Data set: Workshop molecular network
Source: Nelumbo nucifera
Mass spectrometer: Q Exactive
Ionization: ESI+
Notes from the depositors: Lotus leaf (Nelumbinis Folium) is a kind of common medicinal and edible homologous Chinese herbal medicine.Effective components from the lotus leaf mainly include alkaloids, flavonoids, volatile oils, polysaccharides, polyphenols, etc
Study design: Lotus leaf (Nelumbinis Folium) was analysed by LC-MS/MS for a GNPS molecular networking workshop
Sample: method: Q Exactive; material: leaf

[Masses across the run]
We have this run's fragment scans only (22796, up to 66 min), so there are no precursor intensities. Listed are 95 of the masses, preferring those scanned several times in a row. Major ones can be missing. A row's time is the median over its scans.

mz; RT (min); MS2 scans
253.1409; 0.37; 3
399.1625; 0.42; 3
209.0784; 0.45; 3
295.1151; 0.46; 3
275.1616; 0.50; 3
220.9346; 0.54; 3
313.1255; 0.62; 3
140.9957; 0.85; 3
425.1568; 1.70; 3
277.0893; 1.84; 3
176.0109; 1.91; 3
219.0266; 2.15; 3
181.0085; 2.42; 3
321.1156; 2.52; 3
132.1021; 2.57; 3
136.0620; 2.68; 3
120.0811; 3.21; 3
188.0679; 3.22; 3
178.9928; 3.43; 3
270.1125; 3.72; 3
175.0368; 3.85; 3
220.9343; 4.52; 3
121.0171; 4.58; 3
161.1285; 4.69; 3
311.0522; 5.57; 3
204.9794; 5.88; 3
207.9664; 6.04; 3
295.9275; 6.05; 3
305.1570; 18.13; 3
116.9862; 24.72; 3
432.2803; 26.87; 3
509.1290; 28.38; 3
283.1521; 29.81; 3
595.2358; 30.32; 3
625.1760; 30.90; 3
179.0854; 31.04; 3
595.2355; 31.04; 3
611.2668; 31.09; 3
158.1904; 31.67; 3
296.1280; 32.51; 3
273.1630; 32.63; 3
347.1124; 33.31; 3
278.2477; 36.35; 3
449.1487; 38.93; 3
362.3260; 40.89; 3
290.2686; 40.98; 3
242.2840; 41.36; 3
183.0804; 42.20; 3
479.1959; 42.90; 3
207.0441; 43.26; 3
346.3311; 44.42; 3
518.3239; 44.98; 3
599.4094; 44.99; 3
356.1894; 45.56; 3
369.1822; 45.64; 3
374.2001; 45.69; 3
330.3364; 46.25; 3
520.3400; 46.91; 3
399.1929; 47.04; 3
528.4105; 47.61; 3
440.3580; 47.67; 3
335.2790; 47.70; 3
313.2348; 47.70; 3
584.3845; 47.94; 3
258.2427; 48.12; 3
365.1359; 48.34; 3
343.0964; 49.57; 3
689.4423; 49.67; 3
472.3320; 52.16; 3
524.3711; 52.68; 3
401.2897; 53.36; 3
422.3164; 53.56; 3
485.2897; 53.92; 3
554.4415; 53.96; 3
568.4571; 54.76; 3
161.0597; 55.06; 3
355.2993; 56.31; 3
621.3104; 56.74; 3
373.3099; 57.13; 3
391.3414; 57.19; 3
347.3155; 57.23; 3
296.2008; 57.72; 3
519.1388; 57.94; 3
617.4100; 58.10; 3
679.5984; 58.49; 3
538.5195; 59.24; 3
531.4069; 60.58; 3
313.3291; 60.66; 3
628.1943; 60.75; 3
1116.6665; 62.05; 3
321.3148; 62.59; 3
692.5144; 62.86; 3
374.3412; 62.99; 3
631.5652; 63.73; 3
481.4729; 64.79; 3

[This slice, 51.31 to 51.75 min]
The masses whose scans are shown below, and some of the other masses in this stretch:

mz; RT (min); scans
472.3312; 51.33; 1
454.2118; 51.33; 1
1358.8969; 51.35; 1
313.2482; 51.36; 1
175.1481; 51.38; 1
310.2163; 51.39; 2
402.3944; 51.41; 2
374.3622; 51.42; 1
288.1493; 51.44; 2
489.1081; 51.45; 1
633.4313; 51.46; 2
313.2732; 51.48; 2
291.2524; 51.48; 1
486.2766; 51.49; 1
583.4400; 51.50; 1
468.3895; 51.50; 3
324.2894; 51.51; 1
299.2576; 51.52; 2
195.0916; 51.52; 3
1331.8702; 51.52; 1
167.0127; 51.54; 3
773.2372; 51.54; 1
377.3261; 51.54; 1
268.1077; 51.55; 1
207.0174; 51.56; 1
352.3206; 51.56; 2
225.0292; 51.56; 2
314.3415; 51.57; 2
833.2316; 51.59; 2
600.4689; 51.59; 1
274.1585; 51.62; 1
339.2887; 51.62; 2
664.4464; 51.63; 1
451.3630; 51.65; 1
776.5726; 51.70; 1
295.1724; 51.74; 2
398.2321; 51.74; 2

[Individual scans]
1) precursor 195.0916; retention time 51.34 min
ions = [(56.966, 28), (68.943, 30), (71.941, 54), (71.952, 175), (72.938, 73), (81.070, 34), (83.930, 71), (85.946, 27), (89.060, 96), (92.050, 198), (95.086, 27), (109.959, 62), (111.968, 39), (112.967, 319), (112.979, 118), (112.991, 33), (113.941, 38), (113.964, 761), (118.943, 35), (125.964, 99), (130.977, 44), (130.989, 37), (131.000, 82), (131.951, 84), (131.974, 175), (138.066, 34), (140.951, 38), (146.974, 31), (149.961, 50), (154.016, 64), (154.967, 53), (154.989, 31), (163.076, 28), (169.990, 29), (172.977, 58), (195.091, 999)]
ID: Likely inorganic or metal-containing ion. Confidence 0.80.

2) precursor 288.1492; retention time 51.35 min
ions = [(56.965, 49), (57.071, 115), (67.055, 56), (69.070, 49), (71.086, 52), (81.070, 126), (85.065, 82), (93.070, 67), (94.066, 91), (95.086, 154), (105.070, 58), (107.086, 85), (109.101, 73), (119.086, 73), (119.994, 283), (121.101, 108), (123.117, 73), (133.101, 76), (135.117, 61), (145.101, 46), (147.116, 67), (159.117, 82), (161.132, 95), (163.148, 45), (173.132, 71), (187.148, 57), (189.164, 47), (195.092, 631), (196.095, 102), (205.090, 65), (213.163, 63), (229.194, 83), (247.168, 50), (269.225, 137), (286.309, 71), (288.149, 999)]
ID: Ion C19H18N3+, likely [M+H]+ of C19H17N3; structure open. A better scan would help confirm this. Confidence 0.90.
Chance of each structure for C19H17N3 [M+H]+:
- Triphenylguanidine, c1ccc(N=C(Nc2ccccc2)Nc2ccccc2)cc1, p=0.23
- C.I. Basic Red 9, N=C1C=CC(=C(c2ccc(N)cc2)c2ccc(N)cc2)C=C1, p=0.06
- something else, p=0.71

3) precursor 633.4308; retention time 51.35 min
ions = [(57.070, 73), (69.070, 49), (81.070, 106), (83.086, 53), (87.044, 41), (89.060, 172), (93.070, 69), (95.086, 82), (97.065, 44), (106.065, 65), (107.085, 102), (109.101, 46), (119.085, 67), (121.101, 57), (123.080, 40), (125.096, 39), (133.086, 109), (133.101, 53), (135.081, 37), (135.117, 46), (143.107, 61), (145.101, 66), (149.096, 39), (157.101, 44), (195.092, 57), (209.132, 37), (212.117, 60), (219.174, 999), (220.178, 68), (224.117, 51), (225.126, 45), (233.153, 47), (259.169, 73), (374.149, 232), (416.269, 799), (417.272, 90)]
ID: Fragments with one fitting formula: 133.086 C6H13O3+, 107.085 C8H11+, 95.086 C7H11+, 89.060 C4H9O2+, 81.070 C6H9+. No formula scored well. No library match.

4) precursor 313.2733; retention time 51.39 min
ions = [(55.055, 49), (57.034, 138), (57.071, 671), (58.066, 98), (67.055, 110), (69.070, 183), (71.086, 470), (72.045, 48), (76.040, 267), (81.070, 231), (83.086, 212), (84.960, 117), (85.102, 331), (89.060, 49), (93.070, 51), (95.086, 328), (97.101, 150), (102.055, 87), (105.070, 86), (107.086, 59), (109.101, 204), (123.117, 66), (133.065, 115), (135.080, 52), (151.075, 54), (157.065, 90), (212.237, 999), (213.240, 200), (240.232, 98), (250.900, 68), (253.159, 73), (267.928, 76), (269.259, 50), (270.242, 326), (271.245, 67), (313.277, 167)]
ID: Composition C19H37O3+; not identified further. Confidence 0.91.

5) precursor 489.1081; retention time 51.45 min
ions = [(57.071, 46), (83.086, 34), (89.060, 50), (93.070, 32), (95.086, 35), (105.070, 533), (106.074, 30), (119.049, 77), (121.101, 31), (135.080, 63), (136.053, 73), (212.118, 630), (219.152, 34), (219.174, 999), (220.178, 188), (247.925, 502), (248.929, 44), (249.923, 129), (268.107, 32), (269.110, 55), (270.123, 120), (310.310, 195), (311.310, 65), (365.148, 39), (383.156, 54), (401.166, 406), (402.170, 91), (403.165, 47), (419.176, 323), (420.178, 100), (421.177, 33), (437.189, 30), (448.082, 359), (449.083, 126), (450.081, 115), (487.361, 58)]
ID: Fragments with one fitting formula: 135.080 C9H11O+, 119.049 C8H7O+, 105.070 C8H9+, 89.060 C4H9O2+. No formula scored well. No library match.

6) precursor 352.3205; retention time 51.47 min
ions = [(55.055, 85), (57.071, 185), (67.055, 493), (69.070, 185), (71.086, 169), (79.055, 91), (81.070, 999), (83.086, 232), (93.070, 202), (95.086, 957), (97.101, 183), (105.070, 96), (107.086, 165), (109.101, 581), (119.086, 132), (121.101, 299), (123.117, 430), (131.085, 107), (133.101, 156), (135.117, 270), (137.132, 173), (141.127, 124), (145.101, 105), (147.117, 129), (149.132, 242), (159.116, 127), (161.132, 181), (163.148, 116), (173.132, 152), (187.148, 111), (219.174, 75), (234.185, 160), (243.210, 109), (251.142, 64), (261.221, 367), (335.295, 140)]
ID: Losses from the precursor: NH3 to 335.295. Fragment formulas: 109.101 C8H13+, 95.086 C7H11+, 81.070 C6H9+. Ion C22H42NO2+, likely [M+NH4]+ of C22H38O2; structure open. Confidence 0.89. Class: Fatty Acyls.

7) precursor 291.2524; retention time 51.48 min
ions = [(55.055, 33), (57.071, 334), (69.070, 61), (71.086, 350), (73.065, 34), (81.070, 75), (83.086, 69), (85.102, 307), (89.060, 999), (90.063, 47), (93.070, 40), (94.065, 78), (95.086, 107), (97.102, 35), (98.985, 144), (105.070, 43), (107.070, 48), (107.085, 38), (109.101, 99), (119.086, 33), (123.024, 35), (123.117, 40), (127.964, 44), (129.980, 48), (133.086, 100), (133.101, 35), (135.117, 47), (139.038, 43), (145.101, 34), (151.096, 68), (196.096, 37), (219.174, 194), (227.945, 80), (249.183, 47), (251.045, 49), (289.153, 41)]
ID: Tentatively 2-[2-(2-decoxyethoxy)ethoxy]ethanol, CCCCCCCCCCOCCOCCOCCO or a related isomer (C16H34O4, [M+H]+). Confidence 0.51. Class: Organooxygen compounds.
Chance of each structure for C16H34O4 [M+H]+:
- 2-[2-(2-decoxyethoxy)ethoxy]ethanol, CCCCCCCCCCOCCOCCOCCO, p=0.25
- something else, p=0.75

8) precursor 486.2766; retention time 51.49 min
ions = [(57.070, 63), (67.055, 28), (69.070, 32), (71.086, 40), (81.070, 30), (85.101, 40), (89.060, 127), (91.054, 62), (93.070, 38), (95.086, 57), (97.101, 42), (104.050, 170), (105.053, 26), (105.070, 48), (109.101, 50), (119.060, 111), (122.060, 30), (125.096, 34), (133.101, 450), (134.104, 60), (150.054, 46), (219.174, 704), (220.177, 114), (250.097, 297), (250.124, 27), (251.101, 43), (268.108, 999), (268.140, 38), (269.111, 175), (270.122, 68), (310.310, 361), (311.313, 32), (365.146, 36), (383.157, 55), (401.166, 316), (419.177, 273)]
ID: Fragments with one fitting formula: 133.101 C10H13+, 119.060 C7H7N2+, 104.050 C7H6N+, 89.060 C4H9O2+, 57.070 C4H9+. No formula scored well. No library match.

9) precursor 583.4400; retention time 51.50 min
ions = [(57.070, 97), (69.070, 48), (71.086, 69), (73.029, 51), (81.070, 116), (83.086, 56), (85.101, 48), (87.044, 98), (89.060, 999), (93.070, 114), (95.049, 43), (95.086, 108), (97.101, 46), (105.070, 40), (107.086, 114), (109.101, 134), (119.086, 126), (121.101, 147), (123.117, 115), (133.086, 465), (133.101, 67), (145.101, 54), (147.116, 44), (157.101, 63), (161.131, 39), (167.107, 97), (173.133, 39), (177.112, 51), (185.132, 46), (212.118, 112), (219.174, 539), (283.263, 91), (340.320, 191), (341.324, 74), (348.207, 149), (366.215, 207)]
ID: Fragments with one fitting formula: 133.086 C6H13O3+, 121.101 C9H13+, 119.086 C9H11+, 109.101 C8H13+, 89.060 C4H9O2+. No formula scored well. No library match.

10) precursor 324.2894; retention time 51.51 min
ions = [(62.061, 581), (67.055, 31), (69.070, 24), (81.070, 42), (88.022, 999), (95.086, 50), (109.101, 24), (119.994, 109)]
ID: N-acylethanolamine; NAE 18:2; C20H37NO2; [M+H]+. Double-bond position and branching are not determined.

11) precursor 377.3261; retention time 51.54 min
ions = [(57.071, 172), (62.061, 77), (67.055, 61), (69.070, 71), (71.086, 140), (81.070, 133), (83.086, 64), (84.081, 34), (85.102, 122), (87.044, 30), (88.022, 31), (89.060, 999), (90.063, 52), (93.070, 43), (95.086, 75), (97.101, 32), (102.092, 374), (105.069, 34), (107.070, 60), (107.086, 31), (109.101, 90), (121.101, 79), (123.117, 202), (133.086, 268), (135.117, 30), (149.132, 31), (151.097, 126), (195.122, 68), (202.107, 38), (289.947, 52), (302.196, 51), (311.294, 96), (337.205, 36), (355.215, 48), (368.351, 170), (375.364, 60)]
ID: Ion C21H45O5+, likely [M+H]+ of C21H44O5; structure open. Confidence 0.97. Class: Organooxygen compounds.
Chance of each structure for C21H44O5 [M+H]+:
- 2-[2-[2-(2-tridecoxyethoxy)ethoxy]ethoxy]ethanol, CCCCCCCCCCCCCOCCOCCOCCOCCO, p=0.43
- something else, p=0.57

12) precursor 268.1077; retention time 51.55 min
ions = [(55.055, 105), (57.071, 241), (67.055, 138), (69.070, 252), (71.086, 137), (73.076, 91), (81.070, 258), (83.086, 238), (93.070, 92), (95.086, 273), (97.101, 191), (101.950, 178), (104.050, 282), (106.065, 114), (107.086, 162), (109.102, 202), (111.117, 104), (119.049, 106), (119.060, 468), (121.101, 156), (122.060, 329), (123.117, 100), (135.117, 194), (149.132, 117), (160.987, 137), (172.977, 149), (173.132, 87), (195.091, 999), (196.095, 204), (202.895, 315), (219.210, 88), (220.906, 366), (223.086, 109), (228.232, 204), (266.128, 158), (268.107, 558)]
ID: Losses from the precursor: CH3NO to 223.086. Fragments with one fitting formula: 122.060 C7H8NO+, 119.060 C7H7N2+, 104.050 C7H6N+, 95.086 C7H11+, 81.070 C6H9+. No formula scored well. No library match.

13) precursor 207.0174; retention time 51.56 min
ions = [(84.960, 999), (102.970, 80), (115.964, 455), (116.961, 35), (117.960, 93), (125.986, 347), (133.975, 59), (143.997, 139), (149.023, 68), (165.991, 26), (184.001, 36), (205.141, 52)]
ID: Likely inorganic or metal-containing ion. Confidence 0.80.

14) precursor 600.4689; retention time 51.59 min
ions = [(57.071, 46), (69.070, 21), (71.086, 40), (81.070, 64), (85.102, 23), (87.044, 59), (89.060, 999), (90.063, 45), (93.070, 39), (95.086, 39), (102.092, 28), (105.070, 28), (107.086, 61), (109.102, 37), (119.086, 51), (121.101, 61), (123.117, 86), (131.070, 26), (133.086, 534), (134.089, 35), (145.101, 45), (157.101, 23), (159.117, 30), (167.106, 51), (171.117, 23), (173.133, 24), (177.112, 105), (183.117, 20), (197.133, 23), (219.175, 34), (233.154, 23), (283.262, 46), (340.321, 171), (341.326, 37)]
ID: Peaks explained: 177.112 C8H17O4+, 133.086 C6H13O3+, 123.117 C9H15+, 89.060 C4H9O2+. Likely Polidocanol, CCCCCCCCCCCCOCCOCCOCCOCCOCCOCCOCCOCCOCCO or a close isomer (C30H62O10, [M+NH4]+). Confidence 0.77.

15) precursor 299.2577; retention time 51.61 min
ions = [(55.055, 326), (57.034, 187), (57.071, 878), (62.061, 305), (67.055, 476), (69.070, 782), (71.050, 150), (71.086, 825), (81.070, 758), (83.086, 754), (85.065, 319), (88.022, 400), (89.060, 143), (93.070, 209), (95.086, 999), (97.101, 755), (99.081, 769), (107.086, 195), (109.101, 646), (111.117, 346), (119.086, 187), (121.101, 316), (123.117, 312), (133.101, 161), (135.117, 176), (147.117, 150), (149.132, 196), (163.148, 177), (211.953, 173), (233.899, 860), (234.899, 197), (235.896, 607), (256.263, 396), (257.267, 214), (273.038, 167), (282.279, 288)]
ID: Tentatively the lipid FA 18:1;O (C18H34O3, [M+H]+). Confidence 0.54.

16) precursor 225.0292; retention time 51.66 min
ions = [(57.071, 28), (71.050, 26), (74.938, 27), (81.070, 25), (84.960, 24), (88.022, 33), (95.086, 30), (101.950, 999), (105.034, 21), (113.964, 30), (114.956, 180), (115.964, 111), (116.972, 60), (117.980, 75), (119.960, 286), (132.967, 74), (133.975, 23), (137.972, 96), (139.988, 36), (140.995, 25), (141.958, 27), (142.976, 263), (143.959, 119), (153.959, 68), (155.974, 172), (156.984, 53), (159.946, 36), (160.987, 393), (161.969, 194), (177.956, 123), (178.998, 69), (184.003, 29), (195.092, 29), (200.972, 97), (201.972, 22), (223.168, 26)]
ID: Likely inorganic or metal-containing ion. Confidence 0.80.

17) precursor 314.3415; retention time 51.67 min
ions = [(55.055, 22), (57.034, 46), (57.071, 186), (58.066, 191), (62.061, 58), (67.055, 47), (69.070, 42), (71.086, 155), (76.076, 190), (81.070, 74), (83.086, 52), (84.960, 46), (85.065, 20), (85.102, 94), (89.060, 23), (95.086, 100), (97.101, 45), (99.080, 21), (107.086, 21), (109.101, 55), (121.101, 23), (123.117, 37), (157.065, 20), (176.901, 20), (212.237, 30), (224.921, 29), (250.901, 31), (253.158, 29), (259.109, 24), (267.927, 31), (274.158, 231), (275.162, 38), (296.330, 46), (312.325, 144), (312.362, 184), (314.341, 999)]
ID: Ion formula probably C20H44NO+. Confidence 0.60.

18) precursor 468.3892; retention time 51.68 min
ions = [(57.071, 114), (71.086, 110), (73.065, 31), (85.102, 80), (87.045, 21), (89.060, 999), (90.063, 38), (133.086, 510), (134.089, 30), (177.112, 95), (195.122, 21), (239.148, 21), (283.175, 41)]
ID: Fragments: 71.086 C5H11+, 57.071 C4H9+. Tentatively Hexaethylene glycol monododecyl ether, CCCCCCCCCCCCOCCOCCOCCOCCOCCOCCO or a related isomer (C24H50O7, [M+NH4]+). Confidence 0.53. Class: Organooxygen compounds.
Chance of each structure for C24H50O7 [M+NH4]+:
- Hexaethylene glycol monododecyl ether, CCCCCCCCCCCCOCCOCCOCCOCCOCCOCCO, p=0.34
- something else, p=0.66

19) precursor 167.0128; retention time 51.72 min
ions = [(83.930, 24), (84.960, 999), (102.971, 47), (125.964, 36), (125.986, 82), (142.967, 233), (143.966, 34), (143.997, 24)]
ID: Likely inorganic or metal-containing ion. Confidence 0.80.

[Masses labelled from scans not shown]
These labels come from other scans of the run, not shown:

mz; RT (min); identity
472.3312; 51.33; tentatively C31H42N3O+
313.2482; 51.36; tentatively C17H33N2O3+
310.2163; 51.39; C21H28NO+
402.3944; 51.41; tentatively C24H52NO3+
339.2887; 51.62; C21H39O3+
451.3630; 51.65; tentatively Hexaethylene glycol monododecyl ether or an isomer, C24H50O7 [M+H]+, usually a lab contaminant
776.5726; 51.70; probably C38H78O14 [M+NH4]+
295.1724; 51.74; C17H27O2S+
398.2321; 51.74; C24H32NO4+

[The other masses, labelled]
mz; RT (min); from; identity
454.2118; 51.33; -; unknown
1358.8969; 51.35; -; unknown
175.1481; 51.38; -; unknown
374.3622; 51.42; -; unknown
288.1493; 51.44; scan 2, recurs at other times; probably C19H17N3 [M+H]+ (perhaps background, or a peak's tail)
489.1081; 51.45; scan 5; unknown
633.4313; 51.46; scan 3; unknown
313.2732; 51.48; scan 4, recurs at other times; C19H37O3+ (perhaps background, or a peak's tail)
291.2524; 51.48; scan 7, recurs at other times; tentatively 2-[2-(2-decoxyethoxy)ethoxy]ethanol or an isomer, C16H34O4 [M+H]+, usually a lab contaminant (perhaps background, or a peak's tail)
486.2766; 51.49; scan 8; unknown
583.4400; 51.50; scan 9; unknown
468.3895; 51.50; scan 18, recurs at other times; tentatively Hexaethylene glycol monododecyl ether or an isomer, C24H50O7 [M+NH4]+, usually a lab contaminant (perhaps background, or a peak's tail)
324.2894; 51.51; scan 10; NAE 18:2, C20H37NO2 [M+H]+
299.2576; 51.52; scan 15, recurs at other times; tentatively FA 18:1;O, C18H34O3 [M+H]+ (perhaps background, or a peak's tail)
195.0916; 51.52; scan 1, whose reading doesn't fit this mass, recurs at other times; unknown (perhaps background, or a peak's tail)
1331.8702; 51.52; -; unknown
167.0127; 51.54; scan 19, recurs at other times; probably an inorganic or metal-containing ion (perhaps background, or a peak's tail)
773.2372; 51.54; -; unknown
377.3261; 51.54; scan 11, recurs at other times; probably C21H44O5 [M+H]+ (perhaps background, or a peak's tail)
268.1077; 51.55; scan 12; unknown
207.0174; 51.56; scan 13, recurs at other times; probably an inorganic or metal-containing ion (perhaps background, or a peak's tail)
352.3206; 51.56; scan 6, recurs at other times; probably C22H38O2 [M+NH4]+ (perhaps background, or a peak's tail)
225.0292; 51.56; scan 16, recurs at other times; probably an inorganic or metal-containing ion (perhaps background, or a peak's tail)
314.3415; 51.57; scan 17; tentatively C20H44NO+
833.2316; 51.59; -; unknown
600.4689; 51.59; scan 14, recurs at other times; likely Polidocanol or an isomer, C30H62O10 [M+NH4]+, usually a lab contaminant (perhaps background, or a peak's tail)
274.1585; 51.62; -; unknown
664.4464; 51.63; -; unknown